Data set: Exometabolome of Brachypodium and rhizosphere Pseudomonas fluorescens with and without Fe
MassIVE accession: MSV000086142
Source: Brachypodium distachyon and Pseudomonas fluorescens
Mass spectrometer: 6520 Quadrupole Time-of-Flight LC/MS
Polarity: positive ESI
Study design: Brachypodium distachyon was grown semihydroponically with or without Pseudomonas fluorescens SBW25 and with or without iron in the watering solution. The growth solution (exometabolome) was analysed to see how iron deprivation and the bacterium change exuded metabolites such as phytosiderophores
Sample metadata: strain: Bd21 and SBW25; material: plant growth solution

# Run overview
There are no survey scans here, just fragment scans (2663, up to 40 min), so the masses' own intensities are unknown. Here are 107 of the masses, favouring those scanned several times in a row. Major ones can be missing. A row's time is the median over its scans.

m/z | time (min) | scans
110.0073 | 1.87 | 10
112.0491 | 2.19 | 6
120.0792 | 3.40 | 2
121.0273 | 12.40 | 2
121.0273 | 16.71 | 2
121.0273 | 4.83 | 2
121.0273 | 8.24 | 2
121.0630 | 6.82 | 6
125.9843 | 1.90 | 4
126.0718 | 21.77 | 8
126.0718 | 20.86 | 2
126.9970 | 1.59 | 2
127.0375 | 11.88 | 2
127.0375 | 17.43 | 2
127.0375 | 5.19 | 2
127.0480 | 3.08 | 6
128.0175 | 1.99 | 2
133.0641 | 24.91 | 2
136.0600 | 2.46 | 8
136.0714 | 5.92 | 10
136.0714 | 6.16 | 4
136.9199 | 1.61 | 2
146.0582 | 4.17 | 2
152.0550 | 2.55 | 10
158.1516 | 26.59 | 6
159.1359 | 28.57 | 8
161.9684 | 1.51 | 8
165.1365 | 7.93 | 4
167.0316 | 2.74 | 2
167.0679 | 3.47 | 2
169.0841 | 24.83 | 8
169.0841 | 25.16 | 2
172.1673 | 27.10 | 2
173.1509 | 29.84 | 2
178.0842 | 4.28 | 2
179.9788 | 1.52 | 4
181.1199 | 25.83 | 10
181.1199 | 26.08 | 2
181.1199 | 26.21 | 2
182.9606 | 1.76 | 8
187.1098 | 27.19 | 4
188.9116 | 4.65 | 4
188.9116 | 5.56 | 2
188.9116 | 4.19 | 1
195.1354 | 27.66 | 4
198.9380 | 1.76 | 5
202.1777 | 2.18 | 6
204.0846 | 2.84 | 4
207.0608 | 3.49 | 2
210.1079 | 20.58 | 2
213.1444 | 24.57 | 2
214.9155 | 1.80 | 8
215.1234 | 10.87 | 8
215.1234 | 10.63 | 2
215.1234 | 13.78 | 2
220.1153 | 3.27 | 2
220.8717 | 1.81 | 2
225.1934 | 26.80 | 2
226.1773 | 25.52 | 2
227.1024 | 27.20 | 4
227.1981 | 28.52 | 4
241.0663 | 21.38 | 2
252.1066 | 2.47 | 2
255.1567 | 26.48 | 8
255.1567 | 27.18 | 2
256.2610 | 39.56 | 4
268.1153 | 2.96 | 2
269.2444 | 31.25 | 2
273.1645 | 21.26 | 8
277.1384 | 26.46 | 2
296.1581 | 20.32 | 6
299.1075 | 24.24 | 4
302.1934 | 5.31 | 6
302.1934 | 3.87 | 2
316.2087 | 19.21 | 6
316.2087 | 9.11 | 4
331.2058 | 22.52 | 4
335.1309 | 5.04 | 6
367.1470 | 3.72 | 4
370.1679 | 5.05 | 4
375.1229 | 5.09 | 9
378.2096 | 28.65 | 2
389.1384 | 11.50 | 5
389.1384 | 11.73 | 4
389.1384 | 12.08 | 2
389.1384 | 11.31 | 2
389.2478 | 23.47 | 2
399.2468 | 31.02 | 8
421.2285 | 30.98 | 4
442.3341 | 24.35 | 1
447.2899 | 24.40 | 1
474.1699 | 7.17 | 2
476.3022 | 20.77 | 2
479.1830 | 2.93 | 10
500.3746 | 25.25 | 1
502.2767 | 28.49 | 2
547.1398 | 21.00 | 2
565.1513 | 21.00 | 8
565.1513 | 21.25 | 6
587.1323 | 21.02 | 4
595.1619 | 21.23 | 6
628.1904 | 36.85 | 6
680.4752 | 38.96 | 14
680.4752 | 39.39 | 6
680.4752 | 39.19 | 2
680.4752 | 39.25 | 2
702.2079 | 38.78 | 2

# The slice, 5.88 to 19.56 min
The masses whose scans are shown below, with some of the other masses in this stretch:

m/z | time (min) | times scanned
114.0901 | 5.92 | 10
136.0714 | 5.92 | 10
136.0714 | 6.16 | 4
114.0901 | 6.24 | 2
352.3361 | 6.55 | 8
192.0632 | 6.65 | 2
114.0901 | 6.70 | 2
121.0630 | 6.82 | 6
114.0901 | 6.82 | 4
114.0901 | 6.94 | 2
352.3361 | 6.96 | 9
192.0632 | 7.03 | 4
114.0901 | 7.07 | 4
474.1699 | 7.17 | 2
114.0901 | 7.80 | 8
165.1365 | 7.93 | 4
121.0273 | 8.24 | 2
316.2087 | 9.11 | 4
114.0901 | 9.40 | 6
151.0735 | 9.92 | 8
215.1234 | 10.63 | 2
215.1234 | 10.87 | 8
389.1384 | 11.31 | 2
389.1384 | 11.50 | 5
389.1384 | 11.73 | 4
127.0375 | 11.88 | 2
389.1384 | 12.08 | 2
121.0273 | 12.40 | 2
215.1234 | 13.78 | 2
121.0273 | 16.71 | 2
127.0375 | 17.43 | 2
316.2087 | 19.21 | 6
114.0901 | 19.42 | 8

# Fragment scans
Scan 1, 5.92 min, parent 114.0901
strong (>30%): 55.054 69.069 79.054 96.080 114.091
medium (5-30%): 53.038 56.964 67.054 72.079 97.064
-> Composition C6H12NO+; not identified further.

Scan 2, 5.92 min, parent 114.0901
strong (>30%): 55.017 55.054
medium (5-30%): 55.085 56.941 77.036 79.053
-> Composition C6H12NO+; not identified further.

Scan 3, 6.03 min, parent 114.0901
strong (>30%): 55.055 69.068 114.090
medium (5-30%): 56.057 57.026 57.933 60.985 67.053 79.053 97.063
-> Composition C6H12NO+; not identified further.

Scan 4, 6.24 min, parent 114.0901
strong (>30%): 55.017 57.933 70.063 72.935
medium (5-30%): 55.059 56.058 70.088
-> Likely formula C6H11NO ([M+H]+, ion C6H12NO+).
Structure candidates for C6H11NO [M+H]+, most likely first:
- 2,4,5-trimethyl-2,5-dihydro-1,3-oxazole, CC1=NC(C)OC1C (0.14)
- something else (0.86)

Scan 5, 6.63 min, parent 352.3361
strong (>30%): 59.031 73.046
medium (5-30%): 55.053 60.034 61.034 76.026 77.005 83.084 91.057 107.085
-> Low-mass fragments fit 107.085 C8H11+, 83.084 C6H11+, 55.053 C4H7+.

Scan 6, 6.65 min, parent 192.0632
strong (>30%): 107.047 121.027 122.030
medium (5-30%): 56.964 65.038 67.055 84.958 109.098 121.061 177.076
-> Tentative composition C10H10NO3+. This scan alone may not settle the call. Much of the strong signal is not assigned to this ion.

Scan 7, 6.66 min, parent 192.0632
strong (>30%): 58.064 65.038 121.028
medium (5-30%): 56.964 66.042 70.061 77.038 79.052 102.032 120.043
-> Likely formula C10H9NO3 ([M+H]+, ion C10H10NO3+). This scan alone may not settle the call.

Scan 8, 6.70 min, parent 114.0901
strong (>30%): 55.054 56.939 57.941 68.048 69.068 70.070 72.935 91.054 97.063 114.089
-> Tentative composition C6H12NO+. Much of the strong signal is not assigned to this ion.

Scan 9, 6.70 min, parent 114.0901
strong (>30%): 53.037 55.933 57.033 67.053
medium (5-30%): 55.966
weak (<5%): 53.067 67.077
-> Composition C6H12NO+; not identified further. Much of the strong signal is not assigned to this ion.

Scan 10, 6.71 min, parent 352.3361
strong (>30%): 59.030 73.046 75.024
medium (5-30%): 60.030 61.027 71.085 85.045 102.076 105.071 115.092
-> Low-mass fragments fit 71.085 C5H11+, 61.027 C2H5O2+.

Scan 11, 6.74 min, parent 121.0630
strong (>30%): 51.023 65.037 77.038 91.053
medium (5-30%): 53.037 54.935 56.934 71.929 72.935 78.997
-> Composition C8H9O+; not identified further. This scan alone may not settle the call.

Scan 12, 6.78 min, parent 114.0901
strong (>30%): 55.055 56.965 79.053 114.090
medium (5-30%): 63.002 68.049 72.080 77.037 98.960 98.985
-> Likely formula C6H11NO ([M+H]+, ion C6H12NO+).

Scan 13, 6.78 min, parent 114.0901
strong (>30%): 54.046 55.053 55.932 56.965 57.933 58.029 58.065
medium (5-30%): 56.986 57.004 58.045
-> Tentative composition C6H12NO+.
Structure candidates for C6H11NO [M+H]+, most likely first:
- 3-amino-4-methylpenta-2,4-dien-2-ol, C=C(C)C(N)=C(C)O (0.11)
- 1,4,4-trimethylazetidin-2-one, CN1C(=O)CC1(C)C (0.05)
- 1,3,3-trimethylazetidin-2-one, CN1CC(C)(C)C1=O (0.04)
- something else (0.80)

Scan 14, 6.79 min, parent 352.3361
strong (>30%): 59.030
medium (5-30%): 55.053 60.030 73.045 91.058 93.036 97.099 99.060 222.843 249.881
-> Low-mass fragments fit 55.053 C4H7+.

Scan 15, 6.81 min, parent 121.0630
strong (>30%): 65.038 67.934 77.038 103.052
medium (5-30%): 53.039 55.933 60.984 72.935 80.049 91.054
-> Composition C8H9O+; not identified further. This scan alone may not settle the call.

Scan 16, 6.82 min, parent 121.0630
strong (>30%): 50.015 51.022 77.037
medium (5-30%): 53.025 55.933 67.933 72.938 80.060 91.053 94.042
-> Tentative composition C8H9O+.

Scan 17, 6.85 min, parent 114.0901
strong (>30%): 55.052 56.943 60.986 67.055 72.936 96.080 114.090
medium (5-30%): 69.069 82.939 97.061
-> Likely formula C6H11NO ([M+H]+, ion C6H12NO+).

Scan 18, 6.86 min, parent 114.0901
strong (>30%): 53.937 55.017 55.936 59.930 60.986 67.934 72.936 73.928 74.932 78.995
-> Composition C6H12NO+; not identified further. This scan alone may not settle the call. Much of the strong signal is not assigned to this ion.

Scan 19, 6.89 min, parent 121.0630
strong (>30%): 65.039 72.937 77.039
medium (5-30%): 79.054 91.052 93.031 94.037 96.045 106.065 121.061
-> Tentative composition C8H9O+. This scan alone may not settle the call.

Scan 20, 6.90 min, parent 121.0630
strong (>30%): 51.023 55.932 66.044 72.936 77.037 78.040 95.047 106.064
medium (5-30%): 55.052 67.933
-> Tentative composition C8H9O+. This scan alone may not settle the call. Much of the strong signal is not assigned to this ion.

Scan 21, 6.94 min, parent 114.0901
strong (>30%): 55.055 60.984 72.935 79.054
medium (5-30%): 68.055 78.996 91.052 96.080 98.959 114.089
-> Likely formula C6H11NO ([M+H]+, ion C6H12NO+). Much of the strong signal is not assigned to this ion.

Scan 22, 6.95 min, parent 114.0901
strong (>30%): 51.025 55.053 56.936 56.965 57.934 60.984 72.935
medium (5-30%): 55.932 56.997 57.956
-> Likely inorganic or metal-containing ion.

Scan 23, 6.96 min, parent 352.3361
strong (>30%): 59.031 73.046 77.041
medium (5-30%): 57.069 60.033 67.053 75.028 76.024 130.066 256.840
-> Low-mass fragments fit 67.053 C5H7+, 57.069 C4H9+.

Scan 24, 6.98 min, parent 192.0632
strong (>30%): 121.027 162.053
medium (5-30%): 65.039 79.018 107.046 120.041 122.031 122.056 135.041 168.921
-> Likely formula C10H9NO3 ([M+H]+, ion C10H10NO3+). This scan alone may not settle the call.

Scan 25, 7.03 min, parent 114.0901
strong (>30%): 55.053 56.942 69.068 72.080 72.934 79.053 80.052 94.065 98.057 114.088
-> Tentative formulas, best first: C6H12NO+ 0.30. Mass differences fit H2O + NH3 to 79.053, C2H2O to 72.080, CH3NO to 69.068. Low-mass fragments fit 72.080 C4H10N+, 69.068 C5H9+, 55.053 C4H7+.

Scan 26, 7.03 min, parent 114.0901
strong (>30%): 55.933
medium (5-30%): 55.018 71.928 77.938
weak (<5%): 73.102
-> Tentative composition C6H12NO+. This scan alone may not settle the call. Much of the strong signal is not assigned to this ion.

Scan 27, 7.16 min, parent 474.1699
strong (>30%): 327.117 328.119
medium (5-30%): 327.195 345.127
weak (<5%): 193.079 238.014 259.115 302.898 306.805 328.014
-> Likely formula C20H23N7O7 ([M+H]+, ion C20H24N7O7+).
Structure candidates for C20H23N7O7 [M+H]+, most likely first:
- Folinic acid, Nc1nc(=O)c2c([nH]1)NCC(CNc1ccc(C(=O)NC(CCC(=O)O)C(=O)O)cc1)N2C=O (0.43)
- CN1C(=O)c2nc(N)nc(=O)n2CC1CNc1ccc(C(=O)NC(CCC(=O)O)C(=O)O)cc1 (0.13)
- Nc1nc(O)c2c(n1)NC(CNc1ccc(C(=O)NC(CCC(=O)O)C(=O)O)cc1)CN2C=O (0.12)
- 10-Formyltetrahydrofolate, Nc1nc2c(c(=O)[nH]1)NC(CN(C=O)c1ccc(C(=O)NC(CCC(=O)O)C(=O)O)cc1)CN2 (0.07)
- something else (0.25)

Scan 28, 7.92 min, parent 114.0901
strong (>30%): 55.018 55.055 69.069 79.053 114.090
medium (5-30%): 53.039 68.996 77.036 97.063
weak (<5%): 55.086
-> Composition C6H12NO+; not identified further.

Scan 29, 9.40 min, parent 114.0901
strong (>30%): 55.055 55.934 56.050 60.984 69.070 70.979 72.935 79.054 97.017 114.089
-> Likely formula C6H11NO ([M+H]+, ion C6H12NO+).

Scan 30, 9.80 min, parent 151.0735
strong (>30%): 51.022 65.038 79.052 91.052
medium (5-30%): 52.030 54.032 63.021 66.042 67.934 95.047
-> Composition C9H11O2+; not identified further.

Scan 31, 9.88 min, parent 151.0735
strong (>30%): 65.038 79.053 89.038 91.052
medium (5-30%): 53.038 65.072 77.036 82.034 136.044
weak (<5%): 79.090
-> Composition C9H11O2+; not identified further.

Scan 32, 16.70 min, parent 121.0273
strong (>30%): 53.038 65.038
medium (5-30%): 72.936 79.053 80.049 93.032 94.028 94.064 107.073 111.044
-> Composition C7H5O2+; not identified further.
Structure candidates for C7H4O2 [M+H]+, most likely first:
- 8-oxabicyclo[3.2.1]octa-1(7),3,5-trien-2-one, O=c1ccc2ccc1o2 (0.11)
- cyclopenta[b]furan-2-one, O=C1C=C2C=CC=C2O1 (0.07)
- something else (0.82)

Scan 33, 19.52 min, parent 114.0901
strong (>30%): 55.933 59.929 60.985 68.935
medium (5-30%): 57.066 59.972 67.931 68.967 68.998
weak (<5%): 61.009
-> Tentative composition C6H12NO+. This scan alone may not settle the call. Much of the strong signal is not assigned to this ion.

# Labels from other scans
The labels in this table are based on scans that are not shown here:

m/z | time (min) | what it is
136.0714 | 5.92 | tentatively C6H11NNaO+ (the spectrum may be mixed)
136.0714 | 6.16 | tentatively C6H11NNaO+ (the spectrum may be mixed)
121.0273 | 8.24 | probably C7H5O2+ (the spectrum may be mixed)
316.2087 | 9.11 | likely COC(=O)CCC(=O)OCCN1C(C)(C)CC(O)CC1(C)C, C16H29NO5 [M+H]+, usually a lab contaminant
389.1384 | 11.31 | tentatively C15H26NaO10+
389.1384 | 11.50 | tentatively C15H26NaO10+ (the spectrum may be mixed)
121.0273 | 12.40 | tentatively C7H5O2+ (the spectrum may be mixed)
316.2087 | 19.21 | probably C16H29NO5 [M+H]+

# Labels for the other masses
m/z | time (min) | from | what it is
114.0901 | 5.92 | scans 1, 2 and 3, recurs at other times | C6H12NO+ (perhaps background, or a peak's tail)
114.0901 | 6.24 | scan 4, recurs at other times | probably C6H11NO [M+H]+ (perhaps background, or a peak's tail)
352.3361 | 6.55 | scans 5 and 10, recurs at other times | not assigned (perhaps background, or a peak's tail)
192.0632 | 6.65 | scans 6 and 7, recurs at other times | probably C10H9NO3 [M+H]+ (perhaps background, or a peak's tail)
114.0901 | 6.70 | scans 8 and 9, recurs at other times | tentatively C6H12NO+ (the spectrum may be mixed) (perhaps background, or a peak's tail)
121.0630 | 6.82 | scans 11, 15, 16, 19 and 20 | probably C8H9O+
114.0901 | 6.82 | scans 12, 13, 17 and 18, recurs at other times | probably C6H11NO [M+H]+ (perhaps background, or a peak's tail)
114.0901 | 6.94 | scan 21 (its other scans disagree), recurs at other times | probably C6H11NO [M+H]+ (the spectrum may be mixed) (perhaps background, or a peak's tail)
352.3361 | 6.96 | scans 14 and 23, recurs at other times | not assigned (perhaps background, or a peak's tail)
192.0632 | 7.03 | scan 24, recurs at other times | probably C10H9NO3 [M+H]+ (perhaps background, or a peak's tail)
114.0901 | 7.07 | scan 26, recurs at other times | tentatively C6H12NO+ (the spectrum may be mixed) (perhaps background, or a peak's tail)
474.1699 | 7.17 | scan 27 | probably C20H23N7O7 [M+H]+
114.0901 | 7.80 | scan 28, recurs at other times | C6H12NO+ (perhaps background, or a peak's tail)
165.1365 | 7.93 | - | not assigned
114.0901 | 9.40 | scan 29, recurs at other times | probably C6H11NO [M+H]+ (perhaps background, or a peak's tail)
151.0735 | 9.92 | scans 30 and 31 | C9H11O2+
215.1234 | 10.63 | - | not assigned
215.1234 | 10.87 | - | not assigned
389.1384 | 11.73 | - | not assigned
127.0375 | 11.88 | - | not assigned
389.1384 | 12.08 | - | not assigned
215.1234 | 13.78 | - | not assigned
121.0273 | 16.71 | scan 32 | C7H5O2+
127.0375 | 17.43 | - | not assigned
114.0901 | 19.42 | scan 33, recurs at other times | tentatively C6H12NO+ (the spectrum may be mixed) (perhaps background, or a peak's tail)